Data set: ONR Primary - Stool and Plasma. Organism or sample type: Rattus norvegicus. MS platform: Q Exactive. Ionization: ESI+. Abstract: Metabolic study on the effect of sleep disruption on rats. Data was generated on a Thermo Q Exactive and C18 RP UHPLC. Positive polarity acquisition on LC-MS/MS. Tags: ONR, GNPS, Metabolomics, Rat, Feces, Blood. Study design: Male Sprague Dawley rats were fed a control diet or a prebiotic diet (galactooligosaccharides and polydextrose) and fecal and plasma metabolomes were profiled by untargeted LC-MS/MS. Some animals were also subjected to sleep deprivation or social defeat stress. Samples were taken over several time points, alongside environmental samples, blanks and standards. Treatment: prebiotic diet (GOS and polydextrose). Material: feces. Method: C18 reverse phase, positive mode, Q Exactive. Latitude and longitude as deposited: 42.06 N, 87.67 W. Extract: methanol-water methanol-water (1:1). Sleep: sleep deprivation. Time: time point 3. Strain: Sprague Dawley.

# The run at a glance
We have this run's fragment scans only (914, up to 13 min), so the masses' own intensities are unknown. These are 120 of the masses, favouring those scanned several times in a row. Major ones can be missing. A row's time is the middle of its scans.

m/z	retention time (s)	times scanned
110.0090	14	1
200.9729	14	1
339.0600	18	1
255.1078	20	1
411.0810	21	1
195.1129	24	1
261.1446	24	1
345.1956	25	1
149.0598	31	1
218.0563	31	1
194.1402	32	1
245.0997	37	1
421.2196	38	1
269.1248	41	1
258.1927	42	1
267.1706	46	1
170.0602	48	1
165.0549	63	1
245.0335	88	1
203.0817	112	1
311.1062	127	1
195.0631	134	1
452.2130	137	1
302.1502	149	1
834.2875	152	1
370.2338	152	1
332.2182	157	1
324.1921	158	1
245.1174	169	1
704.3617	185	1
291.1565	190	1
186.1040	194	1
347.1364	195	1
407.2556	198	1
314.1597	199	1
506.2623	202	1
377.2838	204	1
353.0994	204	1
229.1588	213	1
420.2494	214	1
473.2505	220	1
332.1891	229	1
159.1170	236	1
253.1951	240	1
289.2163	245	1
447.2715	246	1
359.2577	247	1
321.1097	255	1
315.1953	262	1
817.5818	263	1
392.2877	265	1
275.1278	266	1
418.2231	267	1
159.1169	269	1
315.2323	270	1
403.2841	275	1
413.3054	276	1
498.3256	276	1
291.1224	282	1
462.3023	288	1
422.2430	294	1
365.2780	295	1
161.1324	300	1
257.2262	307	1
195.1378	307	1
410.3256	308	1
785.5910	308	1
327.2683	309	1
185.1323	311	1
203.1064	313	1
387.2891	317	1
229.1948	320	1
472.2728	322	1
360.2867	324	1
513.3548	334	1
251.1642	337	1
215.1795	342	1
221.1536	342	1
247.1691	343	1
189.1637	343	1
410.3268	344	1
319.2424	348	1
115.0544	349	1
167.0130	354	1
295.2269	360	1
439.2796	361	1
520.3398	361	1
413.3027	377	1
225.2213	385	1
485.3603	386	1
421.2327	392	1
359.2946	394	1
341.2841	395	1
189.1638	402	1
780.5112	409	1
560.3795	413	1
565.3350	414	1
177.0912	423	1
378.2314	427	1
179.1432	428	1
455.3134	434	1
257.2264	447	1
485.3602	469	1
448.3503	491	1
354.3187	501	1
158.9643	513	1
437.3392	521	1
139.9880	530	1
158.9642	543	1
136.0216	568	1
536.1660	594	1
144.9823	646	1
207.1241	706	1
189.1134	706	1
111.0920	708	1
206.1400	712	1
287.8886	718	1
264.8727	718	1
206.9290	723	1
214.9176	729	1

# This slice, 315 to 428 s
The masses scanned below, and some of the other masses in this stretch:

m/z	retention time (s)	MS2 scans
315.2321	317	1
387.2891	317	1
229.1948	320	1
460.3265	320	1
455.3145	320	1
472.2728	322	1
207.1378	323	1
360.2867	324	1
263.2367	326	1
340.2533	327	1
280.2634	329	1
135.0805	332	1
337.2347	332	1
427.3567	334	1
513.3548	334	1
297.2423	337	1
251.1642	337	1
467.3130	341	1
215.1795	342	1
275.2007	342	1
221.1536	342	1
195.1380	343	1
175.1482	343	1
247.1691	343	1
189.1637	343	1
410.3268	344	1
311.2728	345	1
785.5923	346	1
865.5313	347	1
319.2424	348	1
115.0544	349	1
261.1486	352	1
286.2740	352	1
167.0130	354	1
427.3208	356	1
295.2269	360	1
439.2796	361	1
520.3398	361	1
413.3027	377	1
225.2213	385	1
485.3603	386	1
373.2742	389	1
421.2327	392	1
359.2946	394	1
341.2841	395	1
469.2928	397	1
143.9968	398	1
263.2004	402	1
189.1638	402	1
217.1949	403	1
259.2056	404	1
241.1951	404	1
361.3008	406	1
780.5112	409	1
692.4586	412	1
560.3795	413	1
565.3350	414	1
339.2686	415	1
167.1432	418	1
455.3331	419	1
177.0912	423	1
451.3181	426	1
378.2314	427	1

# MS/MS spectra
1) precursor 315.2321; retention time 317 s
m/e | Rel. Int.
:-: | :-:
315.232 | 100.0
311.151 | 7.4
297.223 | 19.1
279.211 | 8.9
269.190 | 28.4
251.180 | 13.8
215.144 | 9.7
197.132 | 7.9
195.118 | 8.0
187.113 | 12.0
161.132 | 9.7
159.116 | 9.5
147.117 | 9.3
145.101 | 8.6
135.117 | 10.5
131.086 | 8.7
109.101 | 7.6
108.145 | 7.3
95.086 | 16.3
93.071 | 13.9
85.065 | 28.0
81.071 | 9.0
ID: Ion formula C21H31O2+; adduct and structure open. Confidence 1.00.
Structure candidates, most likely first:
- 34% Alfaxalone, CC(=O)C1CCC2C3CCC4CC(O)CCC4(C)C3C(=O)CC12C as [M+H-H2O]+
- 16% 5beta-pregn-11-ene-3,20-dione, CC(=O)C1CCC2C3CCC4CC(=O)CCC4(C)C3C=CC12C as [M+H]+
- 5% 7alpha-hydroxypregnenolone, CC(=O)C1CCC2C3C(O)C=C4CC(O)CCC4(C)C3CCC12C as [M+H-H2O]+
- 3% CCOC1=CC2=CCC3C4CCC(=O)C4(C)CCC3C2(C)CC1 as [M+H]+
- 42% none of these
Peak formulas, by exact mass:
- 81.071: C6H9+
- 85.065: C5H9O+
- 93.071: C7H9+
- 95.086: C7H11+
- 109.101: C8H13+
- 131.086: C10H11+
- 135.117: C10H15+
- 145.101: C11H13+
- 147.117: C11H15+
- 159.116: C12H15+
- 161.132: C12H17+
- 187.113: C13H15O+
- 197.132: C15H17+
- 215.144: C15H19O+
- 251.180: C19H23+
- 279.211: C21H27+
- 297.223: C21H29O+
- 315.232: C21H31O2+ precursor

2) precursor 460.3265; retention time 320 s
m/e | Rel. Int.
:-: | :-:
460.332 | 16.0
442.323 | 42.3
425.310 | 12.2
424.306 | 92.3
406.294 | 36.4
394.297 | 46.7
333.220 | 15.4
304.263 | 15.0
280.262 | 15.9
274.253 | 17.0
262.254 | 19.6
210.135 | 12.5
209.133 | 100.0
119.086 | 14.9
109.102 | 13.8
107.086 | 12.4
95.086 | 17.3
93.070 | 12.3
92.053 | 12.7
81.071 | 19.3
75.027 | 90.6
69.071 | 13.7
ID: Ion formula C24H46NO7+; adduct and structure open. A better scan would help confirm this. Confidence 0.91.
Peak formulas, by exact mass:
- 69.071: C5H9+
- 81.071: C6H9+
- 93.070: C7H9+
- 95.086: C7H11+
- 107.086: C8H11+
- 109.102: C8H13+
- 119.086: C9H11+
- 209.133: C16H17+
- 262.254: C18H32N+
- 394.297: C23H40NO4+
- 424.306: C24H42NO5+
- 460.332: C24H46NO7+ precursor

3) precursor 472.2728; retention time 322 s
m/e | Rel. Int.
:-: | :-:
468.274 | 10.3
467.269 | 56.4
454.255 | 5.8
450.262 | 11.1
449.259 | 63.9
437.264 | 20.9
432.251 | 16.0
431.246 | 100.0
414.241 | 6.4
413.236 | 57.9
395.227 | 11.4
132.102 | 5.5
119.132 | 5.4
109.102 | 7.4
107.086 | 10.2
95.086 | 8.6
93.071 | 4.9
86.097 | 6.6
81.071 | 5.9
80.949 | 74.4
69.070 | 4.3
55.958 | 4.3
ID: Fragments with one fitting formula: 109.102 C8H13+, 107.086 C8H11+, 95.086 C7H11+, 86.097 C5H12N+. Formula: undetermined. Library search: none.

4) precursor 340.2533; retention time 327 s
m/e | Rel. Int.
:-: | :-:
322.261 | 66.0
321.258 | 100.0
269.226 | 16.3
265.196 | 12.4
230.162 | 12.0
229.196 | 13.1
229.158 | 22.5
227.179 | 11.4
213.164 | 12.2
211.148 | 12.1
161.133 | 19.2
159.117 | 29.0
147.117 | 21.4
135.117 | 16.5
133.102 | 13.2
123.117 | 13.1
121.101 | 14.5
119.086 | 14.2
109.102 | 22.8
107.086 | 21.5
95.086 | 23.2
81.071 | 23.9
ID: Fragments with one fitting formula: 161.133 C12H17+, 147.117 C11H15+, 135.117 C10H15+, 133.102 C10H13+, 123.117 C9H15+, 121.101 C9H13+, 119.086 C9H11+, 109.102 C8H13+, 107.086 C8H11+, 95.086 C7H11+, 81.071 C6H9+. Formula: undetermined. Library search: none.

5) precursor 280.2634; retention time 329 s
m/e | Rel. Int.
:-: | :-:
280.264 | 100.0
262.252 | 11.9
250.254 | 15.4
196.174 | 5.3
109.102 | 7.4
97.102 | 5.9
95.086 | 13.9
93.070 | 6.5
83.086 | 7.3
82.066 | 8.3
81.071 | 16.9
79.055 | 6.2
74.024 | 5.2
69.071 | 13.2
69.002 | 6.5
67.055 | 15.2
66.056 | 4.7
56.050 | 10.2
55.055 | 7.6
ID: A weak lead: SPB 18:2;O2, C18H35NO2, [M+H-H2O]+. Confidence 0.65.
Peak formulas, by exact mass:
- 55.055: C4H7+
- 56.050: C3H6N+
- 67.055: C5H7+
- 69.071: C5H9+
- 79.055: C6H7+
- 81.071: C6H9+
- 82.066: C5H8N+
- 83.086: C6H11+
- 93.070: C7H9+
- 95.086: C7H11+
- 97.102: C7H13+
- 109.102: C8H13+
- 250.254: C17H32N+
- 280.264: C18H34NO+ precursor

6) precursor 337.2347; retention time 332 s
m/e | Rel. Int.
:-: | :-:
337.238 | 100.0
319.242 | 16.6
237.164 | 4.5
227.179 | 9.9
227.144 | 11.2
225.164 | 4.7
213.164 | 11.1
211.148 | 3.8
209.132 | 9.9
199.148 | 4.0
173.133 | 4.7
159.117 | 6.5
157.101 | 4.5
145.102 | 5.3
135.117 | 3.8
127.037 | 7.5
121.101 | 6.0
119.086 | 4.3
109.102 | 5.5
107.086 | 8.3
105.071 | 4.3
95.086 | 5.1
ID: Tentative composition C20H33O4+. Confidence 0.71.
Peak formulas, by exact mass:
- 95.086: C7H11+
- 105.071: C8H9+
- 107.086: C8H11+
- 109.102: C8H13+
- 119.086: C9H11+
- 121.101: C9H13+
- 135.117: C10H15+
- 145.102: C11H13+
- 157.101: C12H13+
- 159.117: C12H15+
- 173.133: C13H17+
- 225.164: C17H21+
- 237.164: C18H21+
- 337.238: C20H33O4+ precursor

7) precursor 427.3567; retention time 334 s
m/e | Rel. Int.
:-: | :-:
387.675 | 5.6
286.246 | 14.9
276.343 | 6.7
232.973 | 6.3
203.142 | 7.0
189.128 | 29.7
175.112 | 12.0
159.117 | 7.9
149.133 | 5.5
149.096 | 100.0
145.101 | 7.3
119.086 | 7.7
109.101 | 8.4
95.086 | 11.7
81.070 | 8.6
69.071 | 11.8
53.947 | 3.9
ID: C29H47O2+; most likely C29H46O2 as [M+H]+. No structure assigned. Confidence 0.82. Class: Prenol lipids.
Structure candidates for C29H46O2 [M+H]+, most likely first:
- 14% CC(C)=CCCC(C)=CCCC(C)CCCC1(C)CCc2c(C)c(O)c(C)c(C)c2O1
- 9% CC(=CCCC1(C)CCc2c(C)cc(C)c(C)c2O1)CCC=C(C)CCCC(C)CO (in silico)
- 77% none of these
Peak formulas, by exact mass:
- 69.071: C5H9+
- 81.070: C6H9+
- 95.086: C7H11+
- 109.101: C8H13+
- 119.086: C9H11+
- 145.101: C11H13+
- 149.096: C10H13O+
- 149.133: C11H17+
- 159.117: C12H15+
- 175.112: C12H15O+
- 189.128: C13H17O+

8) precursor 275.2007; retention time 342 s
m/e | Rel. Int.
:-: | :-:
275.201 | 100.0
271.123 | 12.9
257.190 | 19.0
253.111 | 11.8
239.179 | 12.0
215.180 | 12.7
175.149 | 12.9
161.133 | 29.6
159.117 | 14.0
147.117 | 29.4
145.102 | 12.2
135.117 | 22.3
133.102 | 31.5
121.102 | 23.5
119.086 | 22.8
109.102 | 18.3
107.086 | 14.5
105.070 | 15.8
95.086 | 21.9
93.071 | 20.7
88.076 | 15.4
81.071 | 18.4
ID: Precursor loses H2O to 257.190, 2 H2O to 239.179, C2H4O2 to 215.180. Fragments with one fitting formula: 161.133 C12H17+, 159.117 C12H15+, 147.117 C11H15+, 145.102 C11H13+, 135.117 C10H15+, 133.102 C10H13+, 121.102 C9H13+, 119.086 C9H11+, 109.102 C8H13+, 107.086 C8H11+, 105.070 C8H9+, 95.086 C7H11+, 93.071 C7H9+, 81.071 C6H9+. Formula: undetermined. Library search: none.

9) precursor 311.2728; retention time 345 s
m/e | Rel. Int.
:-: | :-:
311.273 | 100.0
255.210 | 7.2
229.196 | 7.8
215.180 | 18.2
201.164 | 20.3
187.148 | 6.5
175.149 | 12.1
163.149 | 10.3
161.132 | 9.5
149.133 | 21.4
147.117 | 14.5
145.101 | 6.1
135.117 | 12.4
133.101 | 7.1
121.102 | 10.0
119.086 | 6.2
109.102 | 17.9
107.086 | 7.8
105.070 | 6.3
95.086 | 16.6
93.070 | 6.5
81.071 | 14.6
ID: Precursor loses C4H8 to 255.210. Ranked ion formulas (unconfirmed): C23H35+ 0.67. If C23H35+: peaks explained: 229.196 C17H25+, 215.180 C16H23+, 201.164 C15H21+, 187.148 C14H19+, 175.149 C13H19+, 163.149 C12H19+, 161.132 C12H17+, 149.133 C11H17+, 147.117 C11H15+, 145.101 C11H13+, 135.117 C10H15+, 133.101 C10H13+, 121.102 C9H13+, 119.086 C9H11+, 109.102 C8H13+, 107.086 C8H11+, 105.070 C8H9+, 95.086 C7H11+, 93.070 C7H9+, 81.071 C6H9+. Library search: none.

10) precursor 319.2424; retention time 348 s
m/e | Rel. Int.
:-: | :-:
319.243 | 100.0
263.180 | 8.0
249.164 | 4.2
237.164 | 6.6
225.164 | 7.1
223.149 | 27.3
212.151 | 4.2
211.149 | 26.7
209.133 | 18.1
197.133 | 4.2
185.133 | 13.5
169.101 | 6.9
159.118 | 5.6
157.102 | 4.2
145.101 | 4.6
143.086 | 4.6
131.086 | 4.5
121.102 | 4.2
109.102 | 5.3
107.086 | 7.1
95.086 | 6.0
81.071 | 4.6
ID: Tentative composition C24H31+. Confidence 0.72.
Peak formulas, by exact mass:
- 81.071: C6H9+
- 95.086: C7H11+
- 107.086: C8H11+
- 109.102: C8H13+
- 121.102: C9H13+
- 131.086: C10H11+
- 143.086: C11H11+
- 145.101: C11H13+
- 157.102: C12H13+
- 159.118: C12H15+
- 169.101: C13H13+
- 185.133: C14H17+
- 197.133: C15H17+
- 209.133: C16H17+
- 211.149: C16H19+
- 223.149: C17H19+
- 225.164: C17H21+
- 237.164: C18H21+
- 249.164: C19H21+
- 263.180: C20H23+
- 319.243: C24H31+ precursor

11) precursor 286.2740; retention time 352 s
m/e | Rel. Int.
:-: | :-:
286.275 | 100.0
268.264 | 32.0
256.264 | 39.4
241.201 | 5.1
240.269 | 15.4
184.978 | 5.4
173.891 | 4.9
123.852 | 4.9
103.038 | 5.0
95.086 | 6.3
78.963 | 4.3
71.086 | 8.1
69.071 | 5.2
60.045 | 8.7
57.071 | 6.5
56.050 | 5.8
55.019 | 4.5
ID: C17H36NO2+; most likely C17H35NO2 as [M+H]+. No structure assigned. Confidence 0.70.
Structure candidates for C17H35NO2 [M+H]+, most likely first:
- 14% 3-dehydro-15-methylhexadecasphinganine, CC(C)CCCCCCCCCCCC(=O)C(N)CO
- 4% 2-amino-1-hydroxyheptadecan-3-one, CCCCCCCCCCCCCCC(=O)C(N)CO
- 82% none of these
Peak formulas, by exact mass:
- 55.019: C3H3O+
- 56.050: C3H6N+
- 57.071: C4H9+
- 60.045: C2H6NO+
- 69.071: C5H9+
- 71.086: C5H11+
- 95.086: C7H11+
- 240.269: C16H34N+
- 256.264: C16H34NO+
- 268.264: C17H34NO+
- 286.275: C17H36NO2+ precursor

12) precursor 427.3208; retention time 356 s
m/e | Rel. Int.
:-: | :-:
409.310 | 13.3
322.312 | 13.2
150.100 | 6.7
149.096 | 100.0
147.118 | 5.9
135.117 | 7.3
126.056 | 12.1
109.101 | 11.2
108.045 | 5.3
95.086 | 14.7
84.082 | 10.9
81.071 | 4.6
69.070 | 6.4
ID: Fragments with one fitting formula: 149.096 C10H13O+, 135.117 C10H15+, 126.056 C6H8NO2+, 109.101 C8H13+, 108.045 C6H6NO+, 95.086 C7H11+, 84.082 C5H10N+, 69.070 C5H9+. Formula: undetermined. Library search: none.

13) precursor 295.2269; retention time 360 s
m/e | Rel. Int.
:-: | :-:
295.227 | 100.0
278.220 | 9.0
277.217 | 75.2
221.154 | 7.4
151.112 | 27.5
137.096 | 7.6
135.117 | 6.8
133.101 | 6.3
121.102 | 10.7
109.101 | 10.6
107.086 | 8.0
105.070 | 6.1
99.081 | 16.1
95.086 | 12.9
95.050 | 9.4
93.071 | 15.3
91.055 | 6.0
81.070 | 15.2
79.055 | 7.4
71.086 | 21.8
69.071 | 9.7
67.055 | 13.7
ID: C18H31O3+; most likely C18H30O3 as [M+H]+. No structure assigned. Confidence 0.96.
Peak formulas, by exact mass:
- 67.055: C5H7+
- 69.071: C5H9+
- 71.086: C5H11+
- 79.055: C6H7+
- 81.070: C6H9+
- 91.055: C7H7+
- 93.071: C7H9+
- 95.050: C6H7O+
- 95.086: C7H11+
- 99.081: C6H11O+
- 105.070: C8H9+
- 107.086: C8H11+
- 109.101: C8H13+
- 121.102: C9H13+
- 133.101: C10H13+
- 135.117: C10H15+
- 137.096: C9H13O+
- 151.112: C10H15O+
- 221.154: C14H21O2+
- 277.217: C18H29O2+
- 295.227: C18H31O3+ precursor

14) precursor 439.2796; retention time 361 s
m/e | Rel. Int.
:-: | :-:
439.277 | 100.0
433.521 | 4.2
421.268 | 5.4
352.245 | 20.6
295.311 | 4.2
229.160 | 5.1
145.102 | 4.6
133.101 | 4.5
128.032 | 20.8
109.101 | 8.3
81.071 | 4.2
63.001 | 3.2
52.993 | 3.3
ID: Tentative composition C21H40N2NaO6+. A better scan would help confirm this. Confidence 0.69.
Peak formulas, by exact mass:
- 81.071: C6H9+
- 109.101: C8H13+
- 128.032: C3H7NNaO3+
- 133.101: C10H13+
- 145.102: C11H13+
- 229.160: C16H21O+
- 421.268: C21H38N2NaO5+
- 439.277: C21H40N2NaO6+ precursor

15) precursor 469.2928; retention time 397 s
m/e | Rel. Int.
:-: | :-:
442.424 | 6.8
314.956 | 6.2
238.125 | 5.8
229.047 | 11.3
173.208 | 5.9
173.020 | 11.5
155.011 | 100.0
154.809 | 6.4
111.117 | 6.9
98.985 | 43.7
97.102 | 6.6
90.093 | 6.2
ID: A weak lead: LPG O-16:1, C22H45O8P, [M+H]+. Confidence 0.68.
Peak formulas, by exact mass:
- 97.102: C7H13+
- 98.985: H4O4P+
- 111.117: C8H15+
- 155.011: C3H8O5P+

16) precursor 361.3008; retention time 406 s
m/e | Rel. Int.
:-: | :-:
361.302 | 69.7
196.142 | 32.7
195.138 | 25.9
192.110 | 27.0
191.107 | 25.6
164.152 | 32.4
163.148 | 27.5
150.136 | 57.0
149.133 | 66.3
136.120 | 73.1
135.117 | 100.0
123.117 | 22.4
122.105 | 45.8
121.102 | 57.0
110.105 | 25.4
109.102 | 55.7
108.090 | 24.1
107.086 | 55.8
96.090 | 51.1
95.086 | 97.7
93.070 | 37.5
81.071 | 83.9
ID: Fragments with one fitting formula: 149.133 C11H17+, 135.117 C10H15+, 123.117 C9H15+, 121.102 C9H13+, 109.102 C8H13+, 107.086 C8H11+, 95.086 C7H11+, 93.070 C7H9+, 81.071 C6H9+. Formula: undetermined. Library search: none.

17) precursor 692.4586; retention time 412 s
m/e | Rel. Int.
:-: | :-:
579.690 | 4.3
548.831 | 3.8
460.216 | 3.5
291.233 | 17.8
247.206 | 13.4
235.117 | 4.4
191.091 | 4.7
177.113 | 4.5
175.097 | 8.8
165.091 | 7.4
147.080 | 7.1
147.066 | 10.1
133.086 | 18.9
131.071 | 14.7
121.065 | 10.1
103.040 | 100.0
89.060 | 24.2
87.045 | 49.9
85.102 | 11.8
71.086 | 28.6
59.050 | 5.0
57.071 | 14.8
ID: [M+NH4]+ of C35H62O12; a weak lead is CCCCCCCCCc1ccc(OCCOCCOCCOCCOCCOCCOCCOCCOCCOCC(=O)O)cc1 or something close to it. Confidence 0.53.
Structure candidates for C35H62O12 [M+NH4]+, most likely first:
- 42% CCCCCCCCCc1ccc(OCCOCCOCCOCCOCCOCCOCCOCCOCCOCC(=O)O)cc1
- 6% CCC(C)CCC(CC)c1ccc(OCCOCCOCCOCCOCCOCCOCCOCCOCCOCC(=O)O)cc1
- 52% none of these
Peak formulas, by exact mass:
- 57.071: C4H9+
- 59.050: C3H7O+
- 71.086: C5H11+
- 85.102: C6H13+
- 87.045: C4H7O2+
- 89.060: C4H9O2+
- 103.040: C4H7O3+
- 121.065: C8H9O+
- 131.071: C6H11O3+
- 133.086: C6H13O3+
- 147.066: C6H11O4+
- 147.080: C10H11O+
- 165.091: C10H13O2+
- 175.097: C8H15O4+
- 177.113: C8H17O4+
- 191.091: C8H15O5+
- 235.117: C10H19O6+
- 247.206: C17H27O+
- 291.233: C19H31O2+

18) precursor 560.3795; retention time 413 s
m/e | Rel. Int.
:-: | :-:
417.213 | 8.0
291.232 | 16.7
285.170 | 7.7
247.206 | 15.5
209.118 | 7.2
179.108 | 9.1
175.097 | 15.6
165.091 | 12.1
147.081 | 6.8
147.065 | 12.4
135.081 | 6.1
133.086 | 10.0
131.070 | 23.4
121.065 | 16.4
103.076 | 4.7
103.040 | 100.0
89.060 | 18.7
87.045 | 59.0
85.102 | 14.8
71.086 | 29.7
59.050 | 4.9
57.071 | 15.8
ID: [M+NH4]+ of C29H50O9; a weak lead is CCCCCCCCCc1ccc(OCCOCCOCCOCCOCCOCCOCC(=O)O)cc1 or something close to it. Confidence 0.52.
Structure candidates for C29H50O9 [M+NH4]+, most likely first:
- 36% CCCCCCCCCc1ccc(OCCOCCOCCOCCOCCOCCOCC(=O)O)cc1
- 8% CCC(C)CCC(CC)c1ccc(OCCOCCOCCOCCOCCOCCOCC(=O)O)cc1
- 56% none of these
Peak formulas, by exact mass:
- 57.071: C4H9+
- 59.050: C3H7O+
- 71.086: C5H11+
- 85.102: C6H13+
- 87.045: C4H7O2+
- 89.060: C4H9O2+
- 103.040: C4H7O3+
- 103.076: C5H11O2+
- 121.065: C8H9O+
- 131.070: C6H11O3+
- 133.086: C6H13O3+
- 135.081: C9H11O+
- 147.065: C6H11O4+
- 147.081: C10H11O+
- 165.091: C10H13O2+
- 175.097: C8H15O4+
- 179.108: C11H15O2+
- 209.118: C12H17O3+
- 247.206: C17H27O+
- 285.170: C15H25O5+
- 291.232: C19H31O2+
- 417.213: C20H33O9+

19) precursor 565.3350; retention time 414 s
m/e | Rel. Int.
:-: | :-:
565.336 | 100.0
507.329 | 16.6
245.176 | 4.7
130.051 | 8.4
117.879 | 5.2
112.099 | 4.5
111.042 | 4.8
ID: Elutes with scan 18, and the two masses fit one molecule, C29H50O9, as [M+NH4]+ there and [M+Na]+ here. That would make the ion C29H50NaO9+.
Structure candidates for C29H50O9 [M+Na]+, most likely first:
- 8% CCCCCCC(C)(C)c1ccc(OCCOCCOCCOCCOCCOCCOCC(=O)O)cc1 (in silico)
- 4% CCC(C)CCC(CC)c1ccc(OCCOCCOCCOCCOCCOCCOCC(=O)O)cc1
- 88% none of these
Peak formulas, by exact mass:
- 111.042: C4H8NaO2+
- 245.176: C13H25O4+
- 507.329: C27H48NaO7+
- 565.336: C29H50NaO9+ precursor

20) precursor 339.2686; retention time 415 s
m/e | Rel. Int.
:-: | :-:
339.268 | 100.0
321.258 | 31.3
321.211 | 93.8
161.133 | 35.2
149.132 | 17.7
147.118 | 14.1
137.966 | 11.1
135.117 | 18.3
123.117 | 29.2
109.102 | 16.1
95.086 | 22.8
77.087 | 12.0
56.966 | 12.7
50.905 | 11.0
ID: Tentative composition C24H35O+. A better scan would help confirm this. Confidence 0.79.
Peak formulas, by exact mass:
- 95.086: C7H11+
- 109.102: C8H13+
- 123.117: C9H15+
- 135.117: C10H15+
- 147.118: C11H15+
- 149.132: C11H17+
- 161.133: C12H17+
- 321.258: C24H33+
- 339.268: C24H35O+ precursor

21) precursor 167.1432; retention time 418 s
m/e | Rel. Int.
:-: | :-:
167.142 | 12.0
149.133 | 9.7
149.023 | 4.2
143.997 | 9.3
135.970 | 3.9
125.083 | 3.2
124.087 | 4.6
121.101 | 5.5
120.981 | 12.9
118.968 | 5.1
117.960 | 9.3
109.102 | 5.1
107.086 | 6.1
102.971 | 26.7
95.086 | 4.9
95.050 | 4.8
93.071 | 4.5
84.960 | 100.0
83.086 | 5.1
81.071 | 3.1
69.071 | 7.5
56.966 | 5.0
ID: Ion formula C11H19O+; adduct and structure open. Some main peaks are unassigned, so the spectrum may be mixed.

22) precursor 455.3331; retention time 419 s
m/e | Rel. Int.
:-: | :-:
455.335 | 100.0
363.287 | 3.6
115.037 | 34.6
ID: C24H48NaO6+; most likely C24H48O6 as [M+Na]+. No structure assigned. Confidence 0.92. Class: Fatty Acyls. A better scan would help confirm this.
Structure candidates for C24H48O6 [M+Na]+, most likely first:
- 4% 2-hydroxypropyl 3-(2,3-dihydroxypropoxy)octadecanoate, CCCCCCCCCCCCCCCC(CC(=O)OCC(C)O)OCC(O)CO
- 4% CC(C)CCCCCCCCCCCCCCC(=O)OCC(O)COCC(O)CO
- 92% none of these
Peak formulas, by exact mass:
- 115.037: C3H8NaO3+
- 363.287: C21H40NaO3+
- 455.335: C24H48NaO6+ precursor

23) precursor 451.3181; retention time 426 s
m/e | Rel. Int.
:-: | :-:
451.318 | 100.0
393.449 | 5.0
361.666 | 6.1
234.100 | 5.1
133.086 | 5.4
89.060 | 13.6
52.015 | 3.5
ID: Ion formula C28H44NaO3+; adduct and structure open. This ion alone may not settle the call.

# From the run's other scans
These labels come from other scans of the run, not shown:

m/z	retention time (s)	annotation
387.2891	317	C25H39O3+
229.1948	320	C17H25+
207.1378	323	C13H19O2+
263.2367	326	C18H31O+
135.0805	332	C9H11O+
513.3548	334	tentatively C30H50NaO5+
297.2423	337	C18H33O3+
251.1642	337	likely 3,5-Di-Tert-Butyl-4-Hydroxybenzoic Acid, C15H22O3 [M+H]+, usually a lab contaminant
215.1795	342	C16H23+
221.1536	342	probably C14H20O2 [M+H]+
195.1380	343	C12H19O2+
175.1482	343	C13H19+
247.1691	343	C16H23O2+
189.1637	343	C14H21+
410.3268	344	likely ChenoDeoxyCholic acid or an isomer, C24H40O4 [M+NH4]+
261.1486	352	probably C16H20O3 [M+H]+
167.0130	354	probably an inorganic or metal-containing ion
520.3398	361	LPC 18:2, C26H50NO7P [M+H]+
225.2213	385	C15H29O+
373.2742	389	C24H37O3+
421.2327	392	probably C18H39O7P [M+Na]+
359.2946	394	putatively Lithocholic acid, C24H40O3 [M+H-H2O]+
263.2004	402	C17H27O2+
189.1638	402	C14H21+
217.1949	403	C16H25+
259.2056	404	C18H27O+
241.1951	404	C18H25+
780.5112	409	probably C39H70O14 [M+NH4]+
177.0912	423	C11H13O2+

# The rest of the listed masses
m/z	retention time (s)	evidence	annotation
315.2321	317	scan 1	C21H31O2+
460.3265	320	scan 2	probably C24H46NO7+
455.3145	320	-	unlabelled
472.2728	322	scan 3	unlabelled
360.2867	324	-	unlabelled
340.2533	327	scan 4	unlabelled
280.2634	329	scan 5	tentatively SPB 18:2;O2, C18H35NO2 [M+H-H2O]+
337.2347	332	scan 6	tentatively C20H33O4+
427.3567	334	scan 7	probably C29H46O2 [M+H]+
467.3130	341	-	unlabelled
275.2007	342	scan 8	unlabelled
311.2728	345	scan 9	unlabelled
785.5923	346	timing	probably [2M+H]+ of the molecule that gives 410.3268 (likely ChenoDeoxyCholic acid or an isomer)
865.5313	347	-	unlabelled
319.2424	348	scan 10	tentatively C24H31+
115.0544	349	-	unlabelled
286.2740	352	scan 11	probably C17H35NO2 [M+H]+
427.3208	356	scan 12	unlabelled
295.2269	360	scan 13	probably C18H30O3 [M+H]+
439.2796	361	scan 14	tentatively C21H40N2NaO6+
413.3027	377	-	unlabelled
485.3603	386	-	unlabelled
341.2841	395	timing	probably [M+H-2H2O]+ of the molecule that gives 359.2946 (putatively Lithocholic acid)
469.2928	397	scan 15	tentatively LPG O-16:1, C22H45O8P [M+H]+
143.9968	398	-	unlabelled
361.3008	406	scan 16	unlabelled
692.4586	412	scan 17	tentatively CCCCCCCCCc1ccc(OCCOCCOCCOCCOCCOCCOCCOCCOCCOCC(=O)O)cc1 or an isomer, C35H62O12 [M+NH4]+, usually a lab contaminant
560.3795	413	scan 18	tentatively CCCCCCCCCc1ccc(OCCOCCOCCOCCOCCOCCOCC(=O)O)cc1 or an isomer, C29H50O9 [M+NH4]+, usually a lab contaminant
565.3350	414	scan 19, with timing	probably [M+Na]+ of the molecule that gives 560.3795 (C29H50O9), usually a lab contaminant
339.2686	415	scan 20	tentatively C24H35O+
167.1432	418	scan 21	probably C11H19O+ (the spectrum may be mixed)
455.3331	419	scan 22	probably C24H48O6 [M+Na]+
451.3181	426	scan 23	probably C28H44NaO3+
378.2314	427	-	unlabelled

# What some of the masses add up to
- At 344 s, 2 masses probably come from one molecule, likely ChenoDeoxyCholic acid or an isomer (C24H40O4): 410.3268 [M+NH4]+ and 785.5923 [2M+H]+.
- At 394 s, 2 masses probably come from one molecule, putatively Lithocholic acid (C24H40O3): 359.2946 [M+H-H2O]+ and 341.2841 [M+H-2H2O]+.
- At 413 s, 2 masses probably come from one molecule, tentatively CCCCCCCCCc1ccc(OCCOCCOCCOCCOCCOCCOCC(=O)O)cc1 or an isomer (C29H50O9), usually a lab contaminant: 560.3795 [M+NH4]+ and 565.3350 [M+Na]+.